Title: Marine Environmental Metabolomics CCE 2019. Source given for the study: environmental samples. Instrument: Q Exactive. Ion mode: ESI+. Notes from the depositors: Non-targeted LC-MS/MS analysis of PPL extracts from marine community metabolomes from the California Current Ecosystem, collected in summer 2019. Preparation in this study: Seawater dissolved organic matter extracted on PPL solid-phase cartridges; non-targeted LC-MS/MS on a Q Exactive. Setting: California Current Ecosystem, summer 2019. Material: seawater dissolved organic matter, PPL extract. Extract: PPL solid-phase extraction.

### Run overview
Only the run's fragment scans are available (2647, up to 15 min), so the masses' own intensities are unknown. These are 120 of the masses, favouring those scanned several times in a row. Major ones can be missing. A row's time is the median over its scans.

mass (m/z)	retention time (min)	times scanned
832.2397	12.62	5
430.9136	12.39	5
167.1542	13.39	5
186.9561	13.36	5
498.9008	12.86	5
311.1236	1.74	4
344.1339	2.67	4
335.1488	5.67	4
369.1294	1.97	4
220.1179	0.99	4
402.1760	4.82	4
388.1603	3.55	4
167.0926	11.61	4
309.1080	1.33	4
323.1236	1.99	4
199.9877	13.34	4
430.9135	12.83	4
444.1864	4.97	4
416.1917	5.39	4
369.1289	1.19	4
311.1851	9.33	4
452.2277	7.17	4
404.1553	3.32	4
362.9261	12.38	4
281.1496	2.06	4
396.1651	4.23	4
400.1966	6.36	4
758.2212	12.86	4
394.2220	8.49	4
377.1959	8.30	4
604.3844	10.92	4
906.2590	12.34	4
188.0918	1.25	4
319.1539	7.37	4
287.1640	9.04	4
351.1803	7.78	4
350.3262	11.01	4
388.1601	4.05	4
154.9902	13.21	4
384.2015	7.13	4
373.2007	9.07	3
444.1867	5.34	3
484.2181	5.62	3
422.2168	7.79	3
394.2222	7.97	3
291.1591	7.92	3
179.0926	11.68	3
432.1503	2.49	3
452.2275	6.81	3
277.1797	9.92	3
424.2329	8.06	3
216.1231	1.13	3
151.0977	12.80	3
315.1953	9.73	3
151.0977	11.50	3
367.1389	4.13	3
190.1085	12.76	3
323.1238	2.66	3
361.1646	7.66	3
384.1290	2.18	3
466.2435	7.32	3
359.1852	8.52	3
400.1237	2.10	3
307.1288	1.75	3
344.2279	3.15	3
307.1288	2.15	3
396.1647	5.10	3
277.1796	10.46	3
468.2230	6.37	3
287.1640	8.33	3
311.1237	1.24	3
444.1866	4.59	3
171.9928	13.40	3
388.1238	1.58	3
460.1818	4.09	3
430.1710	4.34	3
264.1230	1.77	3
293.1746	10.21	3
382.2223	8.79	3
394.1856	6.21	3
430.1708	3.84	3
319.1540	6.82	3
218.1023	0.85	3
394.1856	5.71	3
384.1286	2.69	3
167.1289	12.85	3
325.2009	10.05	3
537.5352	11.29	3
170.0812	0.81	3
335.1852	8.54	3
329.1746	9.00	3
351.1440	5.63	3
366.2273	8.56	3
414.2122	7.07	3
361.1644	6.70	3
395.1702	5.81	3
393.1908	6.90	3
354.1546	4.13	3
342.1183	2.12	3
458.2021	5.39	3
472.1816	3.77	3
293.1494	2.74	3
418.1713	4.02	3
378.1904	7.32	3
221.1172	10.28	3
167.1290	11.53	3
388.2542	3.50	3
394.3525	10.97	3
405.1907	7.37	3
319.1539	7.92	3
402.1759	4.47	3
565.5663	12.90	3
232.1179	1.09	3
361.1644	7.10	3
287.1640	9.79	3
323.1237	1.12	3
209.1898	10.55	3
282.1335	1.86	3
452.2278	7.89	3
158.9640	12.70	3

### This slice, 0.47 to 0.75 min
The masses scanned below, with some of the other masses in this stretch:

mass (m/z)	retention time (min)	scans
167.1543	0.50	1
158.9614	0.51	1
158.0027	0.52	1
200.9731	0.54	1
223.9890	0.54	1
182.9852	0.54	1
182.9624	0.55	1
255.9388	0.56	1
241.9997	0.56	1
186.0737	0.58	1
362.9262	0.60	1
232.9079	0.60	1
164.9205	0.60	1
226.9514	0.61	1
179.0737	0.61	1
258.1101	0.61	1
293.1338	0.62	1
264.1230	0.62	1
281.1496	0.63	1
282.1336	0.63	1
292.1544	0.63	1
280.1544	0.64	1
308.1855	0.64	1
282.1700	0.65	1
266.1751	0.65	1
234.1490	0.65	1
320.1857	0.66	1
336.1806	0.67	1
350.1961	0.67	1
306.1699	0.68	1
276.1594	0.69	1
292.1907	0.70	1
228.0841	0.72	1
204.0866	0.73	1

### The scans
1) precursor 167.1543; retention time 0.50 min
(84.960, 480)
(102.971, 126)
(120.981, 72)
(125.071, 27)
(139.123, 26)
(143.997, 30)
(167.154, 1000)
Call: Likely inorganic or metal-containing ion. This scan alone may not settle the call.

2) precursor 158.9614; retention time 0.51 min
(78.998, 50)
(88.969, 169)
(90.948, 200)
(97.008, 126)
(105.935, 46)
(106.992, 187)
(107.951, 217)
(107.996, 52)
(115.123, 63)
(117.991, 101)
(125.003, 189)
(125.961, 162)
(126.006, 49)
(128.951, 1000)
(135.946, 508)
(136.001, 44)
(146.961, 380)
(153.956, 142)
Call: Likely salt cluster ion.

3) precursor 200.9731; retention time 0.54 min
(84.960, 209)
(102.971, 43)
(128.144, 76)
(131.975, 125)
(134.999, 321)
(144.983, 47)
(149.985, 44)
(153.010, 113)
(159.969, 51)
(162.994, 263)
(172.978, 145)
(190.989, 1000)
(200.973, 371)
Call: Likely calcium adduct ion: CaC8H3NO3+.

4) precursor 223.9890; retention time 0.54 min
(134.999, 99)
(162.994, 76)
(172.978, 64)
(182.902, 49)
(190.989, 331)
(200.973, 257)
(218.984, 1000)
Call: Likely metal adduct ion.

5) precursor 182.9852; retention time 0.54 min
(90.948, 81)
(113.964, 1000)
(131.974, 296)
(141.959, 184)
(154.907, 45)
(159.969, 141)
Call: Likely inorganic or metal-containing ion.

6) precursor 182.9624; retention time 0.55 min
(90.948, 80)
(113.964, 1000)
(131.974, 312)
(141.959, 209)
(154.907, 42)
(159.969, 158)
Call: Likely inorganic or metal-containing ion.

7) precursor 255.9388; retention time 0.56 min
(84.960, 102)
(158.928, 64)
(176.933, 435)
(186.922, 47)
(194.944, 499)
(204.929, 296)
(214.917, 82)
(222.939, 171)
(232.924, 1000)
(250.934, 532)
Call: Likely inorganic or metal-containing ion.

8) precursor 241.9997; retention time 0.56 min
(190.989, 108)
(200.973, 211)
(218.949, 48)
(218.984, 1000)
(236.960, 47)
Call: Likely inorganic or metal-containing ion.

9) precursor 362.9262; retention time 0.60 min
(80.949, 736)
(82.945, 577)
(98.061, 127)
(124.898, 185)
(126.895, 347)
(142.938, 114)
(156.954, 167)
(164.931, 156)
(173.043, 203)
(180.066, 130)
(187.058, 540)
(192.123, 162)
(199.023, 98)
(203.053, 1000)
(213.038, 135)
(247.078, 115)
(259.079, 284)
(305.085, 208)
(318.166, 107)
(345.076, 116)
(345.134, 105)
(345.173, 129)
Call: Likely salt cluster ion. This scan alone may not settle the call.

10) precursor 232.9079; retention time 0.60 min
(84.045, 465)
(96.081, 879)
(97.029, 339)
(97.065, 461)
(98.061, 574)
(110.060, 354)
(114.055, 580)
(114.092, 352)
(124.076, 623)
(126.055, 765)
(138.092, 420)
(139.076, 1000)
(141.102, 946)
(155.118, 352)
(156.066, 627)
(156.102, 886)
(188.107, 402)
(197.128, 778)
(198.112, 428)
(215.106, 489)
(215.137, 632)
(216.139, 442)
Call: No formula scored well. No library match.

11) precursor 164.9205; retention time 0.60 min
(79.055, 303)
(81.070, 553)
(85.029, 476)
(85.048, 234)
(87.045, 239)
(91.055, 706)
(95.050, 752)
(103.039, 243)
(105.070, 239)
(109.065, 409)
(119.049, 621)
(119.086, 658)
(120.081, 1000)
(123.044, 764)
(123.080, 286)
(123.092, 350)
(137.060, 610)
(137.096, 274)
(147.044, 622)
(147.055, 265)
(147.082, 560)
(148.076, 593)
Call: No formula scored well. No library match.

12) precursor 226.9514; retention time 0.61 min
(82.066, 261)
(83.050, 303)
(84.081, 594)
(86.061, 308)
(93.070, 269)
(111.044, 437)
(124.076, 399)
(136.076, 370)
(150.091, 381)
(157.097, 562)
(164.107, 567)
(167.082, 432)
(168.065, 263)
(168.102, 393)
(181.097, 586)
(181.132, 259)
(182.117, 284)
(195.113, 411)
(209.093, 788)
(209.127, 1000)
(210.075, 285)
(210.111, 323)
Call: Likely salt cluster ion. This scan alone may not settle the call.

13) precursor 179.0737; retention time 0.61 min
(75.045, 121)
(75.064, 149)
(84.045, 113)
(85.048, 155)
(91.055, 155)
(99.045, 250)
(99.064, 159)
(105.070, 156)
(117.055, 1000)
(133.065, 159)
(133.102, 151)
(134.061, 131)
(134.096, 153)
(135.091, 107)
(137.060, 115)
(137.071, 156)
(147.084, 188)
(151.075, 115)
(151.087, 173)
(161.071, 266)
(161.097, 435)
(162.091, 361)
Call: Fragments with one fitting formula: 117.055 C5H9O3+, 75.045 C3H7O2+. No formula scored well. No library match.

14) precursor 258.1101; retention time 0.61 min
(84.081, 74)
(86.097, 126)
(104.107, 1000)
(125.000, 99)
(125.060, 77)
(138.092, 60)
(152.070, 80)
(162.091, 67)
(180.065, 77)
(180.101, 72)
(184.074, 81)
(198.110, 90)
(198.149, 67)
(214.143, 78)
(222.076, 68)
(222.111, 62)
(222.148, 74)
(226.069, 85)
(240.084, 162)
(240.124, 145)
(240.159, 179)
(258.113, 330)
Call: Composition C8H21NO6P+; not identified further.
Fragment ions: 258.113 = C8H21NO6P+ (precursor); 184.074 = C5H15NO4P+ (C3H6O2 lost); 152.070 = C8H10NO2+; 138.092 = C8H12NO+; 125.060 = C7H9O2+; 125.000 = C2H6O4P+ (C6H15NO2 lost); 104.107 = C5H14NO+ (C3H7O5P lost); 86.097 = C5H12N+ (C3H9O6P lost); 84.081 = C5H10N+

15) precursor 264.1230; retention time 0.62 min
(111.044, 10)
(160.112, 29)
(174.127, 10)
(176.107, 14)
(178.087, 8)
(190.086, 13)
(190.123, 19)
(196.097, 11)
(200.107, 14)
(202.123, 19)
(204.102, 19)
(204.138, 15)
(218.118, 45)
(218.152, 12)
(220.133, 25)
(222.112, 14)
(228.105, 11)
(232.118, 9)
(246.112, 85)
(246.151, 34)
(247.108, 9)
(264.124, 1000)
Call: Composition C14H18NO4+; not identified further.
Fragment ions: 264.124 = C14H18NO4+ (precursor); 220.133 = C13H18NO2+ (CO2 lost); 218.118 = C13H16NO2+ (CH2O2 lost); 204.102 = C12H14NO2+ (C2H4O2 lost); 202.123 = C13H16NO+ (CH2O3 lost); 200.107 = C13H14NO+ (CH2O2 + H2O lost); 196.097 = C10H14NO3+ (C4H4O lost); 190.123 = C12H16NO+ (C2H2O3 lost); 190.086 = C11H12NO2+ (C3H6O2 lost); 178.087 = C10H12NO2+ (C4H6O2 lost); 176.107 = C11H14NO+ (C3H4O3 lost); 160.112 = C11H14N+ (C3H4O4 lost); 111.044 = C6H7O2+ (C8H11NO2 lost)

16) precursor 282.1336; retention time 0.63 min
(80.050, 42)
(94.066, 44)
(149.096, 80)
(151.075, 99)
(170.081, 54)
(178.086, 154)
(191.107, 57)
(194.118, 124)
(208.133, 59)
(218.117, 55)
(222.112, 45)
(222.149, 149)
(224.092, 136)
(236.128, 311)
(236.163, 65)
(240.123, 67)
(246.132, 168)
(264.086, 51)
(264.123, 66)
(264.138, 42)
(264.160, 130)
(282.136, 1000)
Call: Likely formula C14H19NO5 ([M+H]+, ion C14H20NO5+).
Fragment ions: 282.136 = C14H20NO5+ (precursor); 240.123 = C12H18NO4+ (C2H2O lost); 236.128 = C13H18NO3+ (CH2O2 lost); 224.092 = C11H14NO4+ (C3H6O lost); 218.117 = C13H16NO2+ (CH2O2 + H2O lost); 208.133 = C12H18NO2+ (C2H2O3 lost); 194.118 = C11H16NO2+ (C3H4O3 lost); 191.107 = C12H15O2+ (C2H5NO3 lost); 178.086 = C10H12NO2+ (C4H8O3 lost); 170.081 = C8H12NO3+ (C6H8O2 lost); 151.075 = C9H11O2+ (C5H9NO3 lost); 149.096 = C10H13O+ (C4H7NO4 lost); 94.066 = C6H8N+ (C8H12O5 lost); 80.050 = C5H6N+

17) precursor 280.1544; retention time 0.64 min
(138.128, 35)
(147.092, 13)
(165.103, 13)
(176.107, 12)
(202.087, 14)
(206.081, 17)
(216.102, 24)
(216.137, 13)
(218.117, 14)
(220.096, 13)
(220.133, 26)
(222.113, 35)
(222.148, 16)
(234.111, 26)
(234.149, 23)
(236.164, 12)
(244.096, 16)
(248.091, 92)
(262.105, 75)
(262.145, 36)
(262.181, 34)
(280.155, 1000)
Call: Tentative composition C15H22NO4+. This scan alone may not settle the call.

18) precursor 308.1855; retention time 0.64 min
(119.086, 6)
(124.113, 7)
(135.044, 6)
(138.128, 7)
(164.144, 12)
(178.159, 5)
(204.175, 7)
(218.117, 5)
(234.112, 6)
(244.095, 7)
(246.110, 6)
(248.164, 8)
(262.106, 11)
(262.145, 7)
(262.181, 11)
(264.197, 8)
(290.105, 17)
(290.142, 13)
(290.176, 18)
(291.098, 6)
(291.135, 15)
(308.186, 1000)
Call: Tentative composition C17H26NO4+.
Fragment ions: 308.186 = C17H26NO4+ (precursor); 290.176 = C17H24NO3+ (H2O lost); 264.197 = C16H26NO2+ (CO2 lost); 262.181 = C16H24NO2+ (CH2O2 lost); 262.145 = C15H20NO3+ (C2H6O lost); 204.175 = C14H22N+ (C3H4O4 lost); 178.159 = C12H20N+ (C5H6O4 lost); 164.144 = C11H18N+ (C6H8O4 lost); 138.128 = C9H16N+ (C8H10O4 lost); 135.044 = C8H7O2+ (C9H19NO2 lost); 124.113 = C8H14N+ (C9H12O4 lost); 119.086 = C9H11+ (C8H15NO4 lost)

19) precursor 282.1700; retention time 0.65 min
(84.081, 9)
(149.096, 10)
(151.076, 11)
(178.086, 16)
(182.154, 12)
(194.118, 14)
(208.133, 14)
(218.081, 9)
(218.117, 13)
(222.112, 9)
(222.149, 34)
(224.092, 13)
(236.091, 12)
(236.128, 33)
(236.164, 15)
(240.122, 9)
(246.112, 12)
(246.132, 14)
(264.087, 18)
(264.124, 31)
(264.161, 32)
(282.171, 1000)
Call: Likely formula C15H23NO4 ([M+H]+, ion C15H24NO4+).
Fragment ions: 282.171 = C15H24NO4+ (precursor); 264.161 = C15H22NO3+ (H2O lost); 236.128 = C13H18NO3+ (C2H6O lost); 224.092 = C11H14NO4+ (C4H10 lost); 222.149 = C13H20NO2+ (C2H4O2 lost); 222.112 = C12H16NO3+ (C3H8O lost); 218.117 = C13H16NO2+; 208.133 = C12H18NO2+ (C3H6O2 lost); 194.118 = C11H16NO2+ (C4H8O2 lost); 182.154 = C11H20NO+ (C4H4O3 lost); 178.086 = C10H12NO2+ (C5H12O2 lost); 151.076 = C9H11O2+ (C6H13NO2 lost); 149.096 = C10H13O+ (C5H11NO3 lost); 84.081 = C5H10N+ (C10H14O4 lost)

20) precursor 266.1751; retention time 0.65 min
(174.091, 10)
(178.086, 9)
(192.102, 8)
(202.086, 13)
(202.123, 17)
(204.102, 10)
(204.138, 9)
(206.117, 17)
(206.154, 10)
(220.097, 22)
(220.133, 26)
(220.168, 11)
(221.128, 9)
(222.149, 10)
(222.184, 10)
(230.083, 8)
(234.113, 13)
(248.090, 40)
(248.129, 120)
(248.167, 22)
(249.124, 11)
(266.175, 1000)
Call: Composition C15H24NO3+; not identified further.

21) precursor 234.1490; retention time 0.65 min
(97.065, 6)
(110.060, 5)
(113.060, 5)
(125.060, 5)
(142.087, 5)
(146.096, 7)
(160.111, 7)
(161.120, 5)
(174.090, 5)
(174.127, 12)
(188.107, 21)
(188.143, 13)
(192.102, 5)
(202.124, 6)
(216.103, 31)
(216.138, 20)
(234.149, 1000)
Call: Composition C14H20NO2+; not identified further.
Fragment ions: 234.149 = C14H20NO2+ (precursor); 216.138 = C14H18NO+ (H2O lost); 202.124 = C13H16NO+ (CH4O lost); 192.102 = C11H14NO2+ (C3H6 lost); 188.143 = C13H18N+ (CH2O2 lost); 188.107 = C12H14NO+ (C2H6O lost); 174.127 = C12H16N+ (C2H4O2 lost); 161.120 = C11H15N+•; 146.096 = C10H12N+ (C4H8O2 lost); 142.087 = C7H12NO2+ (C7H8 lost); 125.060 = C7H9O2+ (C7H11N lost); 113.060 = C6H9O2+ (C8H11N lost); 110.060 = C6H8NO+ (C8H12O lost); 97.065 = C6H9O+ (C8H11NO lost)

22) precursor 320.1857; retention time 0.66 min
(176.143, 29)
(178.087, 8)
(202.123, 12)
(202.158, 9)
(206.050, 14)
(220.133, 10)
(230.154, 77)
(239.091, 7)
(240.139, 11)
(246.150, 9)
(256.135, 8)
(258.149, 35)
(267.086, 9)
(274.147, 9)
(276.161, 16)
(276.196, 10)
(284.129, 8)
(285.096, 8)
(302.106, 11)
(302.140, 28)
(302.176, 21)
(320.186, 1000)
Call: Tentative composition C18H26NO4+.
Fragment ions: 320.186 = C18H26NO4+ (precursor); 302.176 = C18H24NO3+ (H2O lost); 276.196 = C17H26NO2+ (CO2 lost); 276.161 = C16H22NO3+ (C2H4O lost); 258.149 = C16H20NO2+ (C2H6O2 lost); 246.150 = C15H20NO2+ (C3H6O2 lost); 240.139 = C16H18NO+; 230.154 = C15H20NO+ (C3H6O3 lost); 220.133 = C13H18NO2+ (C5H8O2 lost); 202.123 = C13H16NO+ (C5H10O3 lost); 178.087 = C10H12NO2+ (C8H14O2 lost); 176.143 = C12H18N+ (C6H8O4 lost)

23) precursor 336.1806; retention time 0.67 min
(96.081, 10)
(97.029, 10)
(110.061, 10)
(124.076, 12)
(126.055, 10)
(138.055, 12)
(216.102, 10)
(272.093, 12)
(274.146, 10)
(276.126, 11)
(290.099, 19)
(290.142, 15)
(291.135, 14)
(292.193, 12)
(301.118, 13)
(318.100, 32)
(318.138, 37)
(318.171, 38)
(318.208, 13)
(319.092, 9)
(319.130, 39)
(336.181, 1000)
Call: Tentative composition C18H26NO5+.
Fragment ions: 336.181 = C18H26NO5+ (precursor); 318.171 = C18H24NO4+ (H2O lost); 216.102 = C13H14NO2+ (C5H12O3 lost); 138.055 = C7H8NO2+ (C11H18O3 lost); 126.055 = C6H8NO2+; 124.076 = C7H10NO+; 110.061 = C6H8NO+; 97.029 = C5H5O2+; 96.081 = C6H10N+

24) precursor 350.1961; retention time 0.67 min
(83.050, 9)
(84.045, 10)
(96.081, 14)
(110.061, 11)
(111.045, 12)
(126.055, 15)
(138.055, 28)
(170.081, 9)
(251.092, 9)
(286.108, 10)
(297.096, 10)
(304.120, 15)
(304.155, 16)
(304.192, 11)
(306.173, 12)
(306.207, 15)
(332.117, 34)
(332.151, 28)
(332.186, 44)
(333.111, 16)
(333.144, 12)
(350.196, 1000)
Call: Tentative composition C19H28NO5+. This scan alone may not settle the call.
Candidates for C19H27NO5 [M+H]+, with the chance of each: COc1cc2c(cc1OC)C1CC(O)C(CC(C)C(=O)O)CN1CC2 (0.12); something else (0.88)
Fragment ions: 350.196 = C19H28NO5+ (precursor); 332.186 = C19H26NO4+ (H2O lost); 306.207 = C18H28NO3+ (CO2 lost); 304.192 = C18H26NO3+ (CH2O2 lost); 304.155 = C17H22NO4+ (C2H6O lost); 251.092 = C13H15O5+ (C6H13N lost); 170.081 = C8H12NO3+ (C11H16O2 lost); 138.055 = C7H8NO2+; 126.055 = C6H8NO2+; 111.045 = C6H7O2+; 110.061 = C6H8NO+; 96.081 = C6H10N+; 84.045 = C4H6NO+; 83.050 = C5H7O+

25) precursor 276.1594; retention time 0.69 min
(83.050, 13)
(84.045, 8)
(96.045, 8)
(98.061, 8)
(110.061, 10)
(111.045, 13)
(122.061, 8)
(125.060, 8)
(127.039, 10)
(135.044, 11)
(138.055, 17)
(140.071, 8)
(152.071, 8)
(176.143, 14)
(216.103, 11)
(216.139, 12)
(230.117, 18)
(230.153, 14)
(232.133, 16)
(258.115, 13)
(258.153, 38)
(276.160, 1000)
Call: Tentative composition C16H22NO3+.
Candidates for C16H21NO3 [M+H]+, with the chance of each: Annotine, CC12CC34C5CCCN3CC=CC4(O)C1CC5OC2=O (0.19); Annotinine, CC1CC23C4CCCN2CC2OC2C13C1CC4OC1=O (0.06); O=C1CC2=C(CCCN3CCC4=CCC(O)CC423)CO1 (0.04); CC1CC(=O)C23CCCN4CCCC42C(=O)C(O)=C3C1 (0.03); something else (0.68)
Fragment ions: 276.160 = C16H22NO3+ (precursor); 216.139 = C14H18NO+ (C2H4O2 lost); 216.103 = C13H14NO2+ (C3H8O lost); 176.143 = C12H18N+ (C4H4O3 lost); 152.071 = C8H10NO2+ (C8H12O lost); 140.071 = C7H10NO2+ (C9H12O lost); 138.055 = C7H8NO2+ (C9H14O lost); 135.044 = C8H7O2+ (C8H15NO lost); 127.039 = C6H7O3+ (C10H15N lost); 125.060 = C7H9O2+ (C9H13NO lost); 122.061 = C7H8NO+ (C9H14O2 lost); 111.045 = C6H7O2+ (C10H15NO lost); 110.061 = C6H8NO+ (C10H14O2 lost); 98.061 = C5H8NO+ (C11H14O2 lost); 96.045 = C5H6NO+ (C11H16O2 lost); 84.045 = C4H6NO+ (C12H16O2 lost); 83.050 = C5H7O+ (C11H15NO2 lost)

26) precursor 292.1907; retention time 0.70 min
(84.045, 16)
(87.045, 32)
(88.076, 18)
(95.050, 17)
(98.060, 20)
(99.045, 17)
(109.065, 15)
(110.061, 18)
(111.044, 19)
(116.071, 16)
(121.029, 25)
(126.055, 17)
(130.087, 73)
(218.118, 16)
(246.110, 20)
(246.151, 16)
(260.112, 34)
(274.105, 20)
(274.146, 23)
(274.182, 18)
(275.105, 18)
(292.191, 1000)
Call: Likely formula C17H25NO3 ([M+H]+, ion C17H26NO3+).
Fragment ions: 292.191 = C17H26NO3+ (precursor); 274.182 = C17H24NO2+ (H2O lost); 218.118 = C13H16NO2+ (C4H10O lost); 130.087 = C6H12NO2+ (C11H14O lost); 126.055 = C6H8NO2+ (C11H18O lost); 121.029 = C7H5O2+ (C10H21NO lost); 116.071 = C5H10NO2+ (C12H16O lost); 111.044 = C6H7O2+ (C11H19NO lost); 110.061 = C6H8NO+ (C11H18O2 lost); 109.065 = C7H9O+ (C10H17NO2 lost); 99.045 = C5H7O2+ (C12H19NO lost); 98.060 = C5H8NO+ (C12H18O2 lost); 95.050 = C6H7O+ (C11H19NO2 lost); 88.076 = C4H10NO+; 87.045 = C4H7O2+; 84.045 = C4H6NO+

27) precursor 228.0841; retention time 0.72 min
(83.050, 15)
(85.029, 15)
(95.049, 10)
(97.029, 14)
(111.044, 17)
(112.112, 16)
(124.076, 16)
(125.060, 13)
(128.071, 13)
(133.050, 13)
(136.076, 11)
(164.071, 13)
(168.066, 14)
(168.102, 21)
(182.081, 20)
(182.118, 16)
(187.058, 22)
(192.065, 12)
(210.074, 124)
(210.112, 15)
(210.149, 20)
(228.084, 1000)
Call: Tentative composition C8H15NNaO5+.
Fragment ions: 228.084 = C8H15NNaO5+ (precursor); 210.074 = C8H13NNaO4+ (H2O lost); 187.058 = C6H12NaO5+ (C2H3N lost); 168.066 = C8H10NO3+; 136.076 = C8H10NO+; 133.050 = C5H9O4+ (C3H6NNaO lost); 128.071 = C6H10NO2+ (C2H5NaO3 lost); 125.060 = C7H9O2+; 124.076 = C7H10NO+; 111.044 = C6H7O2+; 97.029 = C5H5O2+; 95.049 = C6H7O+; 85.029 = C4H5O2+ (C4H10NNaO3 lost); 83.050 = C5H7O+ (C3H8NNaO4 lost)

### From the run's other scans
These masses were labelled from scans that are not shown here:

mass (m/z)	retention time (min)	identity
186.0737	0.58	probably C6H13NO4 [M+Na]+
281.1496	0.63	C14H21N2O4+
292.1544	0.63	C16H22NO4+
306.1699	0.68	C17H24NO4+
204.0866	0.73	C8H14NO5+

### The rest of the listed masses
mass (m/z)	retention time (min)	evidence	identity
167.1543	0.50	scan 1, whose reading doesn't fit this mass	no label
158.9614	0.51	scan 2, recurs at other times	probably a salt cluster ion (perhaps background, or a peak's tail)
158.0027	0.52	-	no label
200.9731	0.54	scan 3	probably a calcium adduct ion
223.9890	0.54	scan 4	probably a metal adduct ion
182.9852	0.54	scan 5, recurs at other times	probably an inorganic or metal-containing ion (perhaps background, or a peak's tail)
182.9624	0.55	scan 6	probably an inorganic or metal-containing ion
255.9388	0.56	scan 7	probably an inorganic or metal-containing ion
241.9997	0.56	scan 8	probably an inorganic or metal-containing ion
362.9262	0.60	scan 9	probably a salt cluster ion
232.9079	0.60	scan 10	no label
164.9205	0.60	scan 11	no label
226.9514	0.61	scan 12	probably a salt cluster ion
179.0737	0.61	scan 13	no label
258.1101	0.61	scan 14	C8H21NO6P+
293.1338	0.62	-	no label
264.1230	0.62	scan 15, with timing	probably [M+H-H2O]+ of the molecule that gives 282.1336 (C14H19NO5)
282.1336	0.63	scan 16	probably C14H19NO5 [M+H]+
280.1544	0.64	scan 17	tentatively C15H22NO4+
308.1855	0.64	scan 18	tentatively C17H26NO4+
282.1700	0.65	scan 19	probably C15H23NO4 [M+H]+
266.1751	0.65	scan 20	probably C15H24NO3+
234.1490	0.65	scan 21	C14H20NO2+
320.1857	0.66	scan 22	tentatively C18H26NO4+
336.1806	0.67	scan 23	tentatively C18H26NO5+
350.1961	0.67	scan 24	tentatively C19H28NO5+
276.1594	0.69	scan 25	tentatively C16H22NO3+
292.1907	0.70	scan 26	probably C17H25NO3 [M+H]+
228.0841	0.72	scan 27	tentatively C8H15NNaO5+

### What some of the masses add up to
- At 0.63 min, 2 masses probably come from one molecule, C14H19NO5: 282.1336 [M+H]+ and 264.1230 [M+H-H2O]+.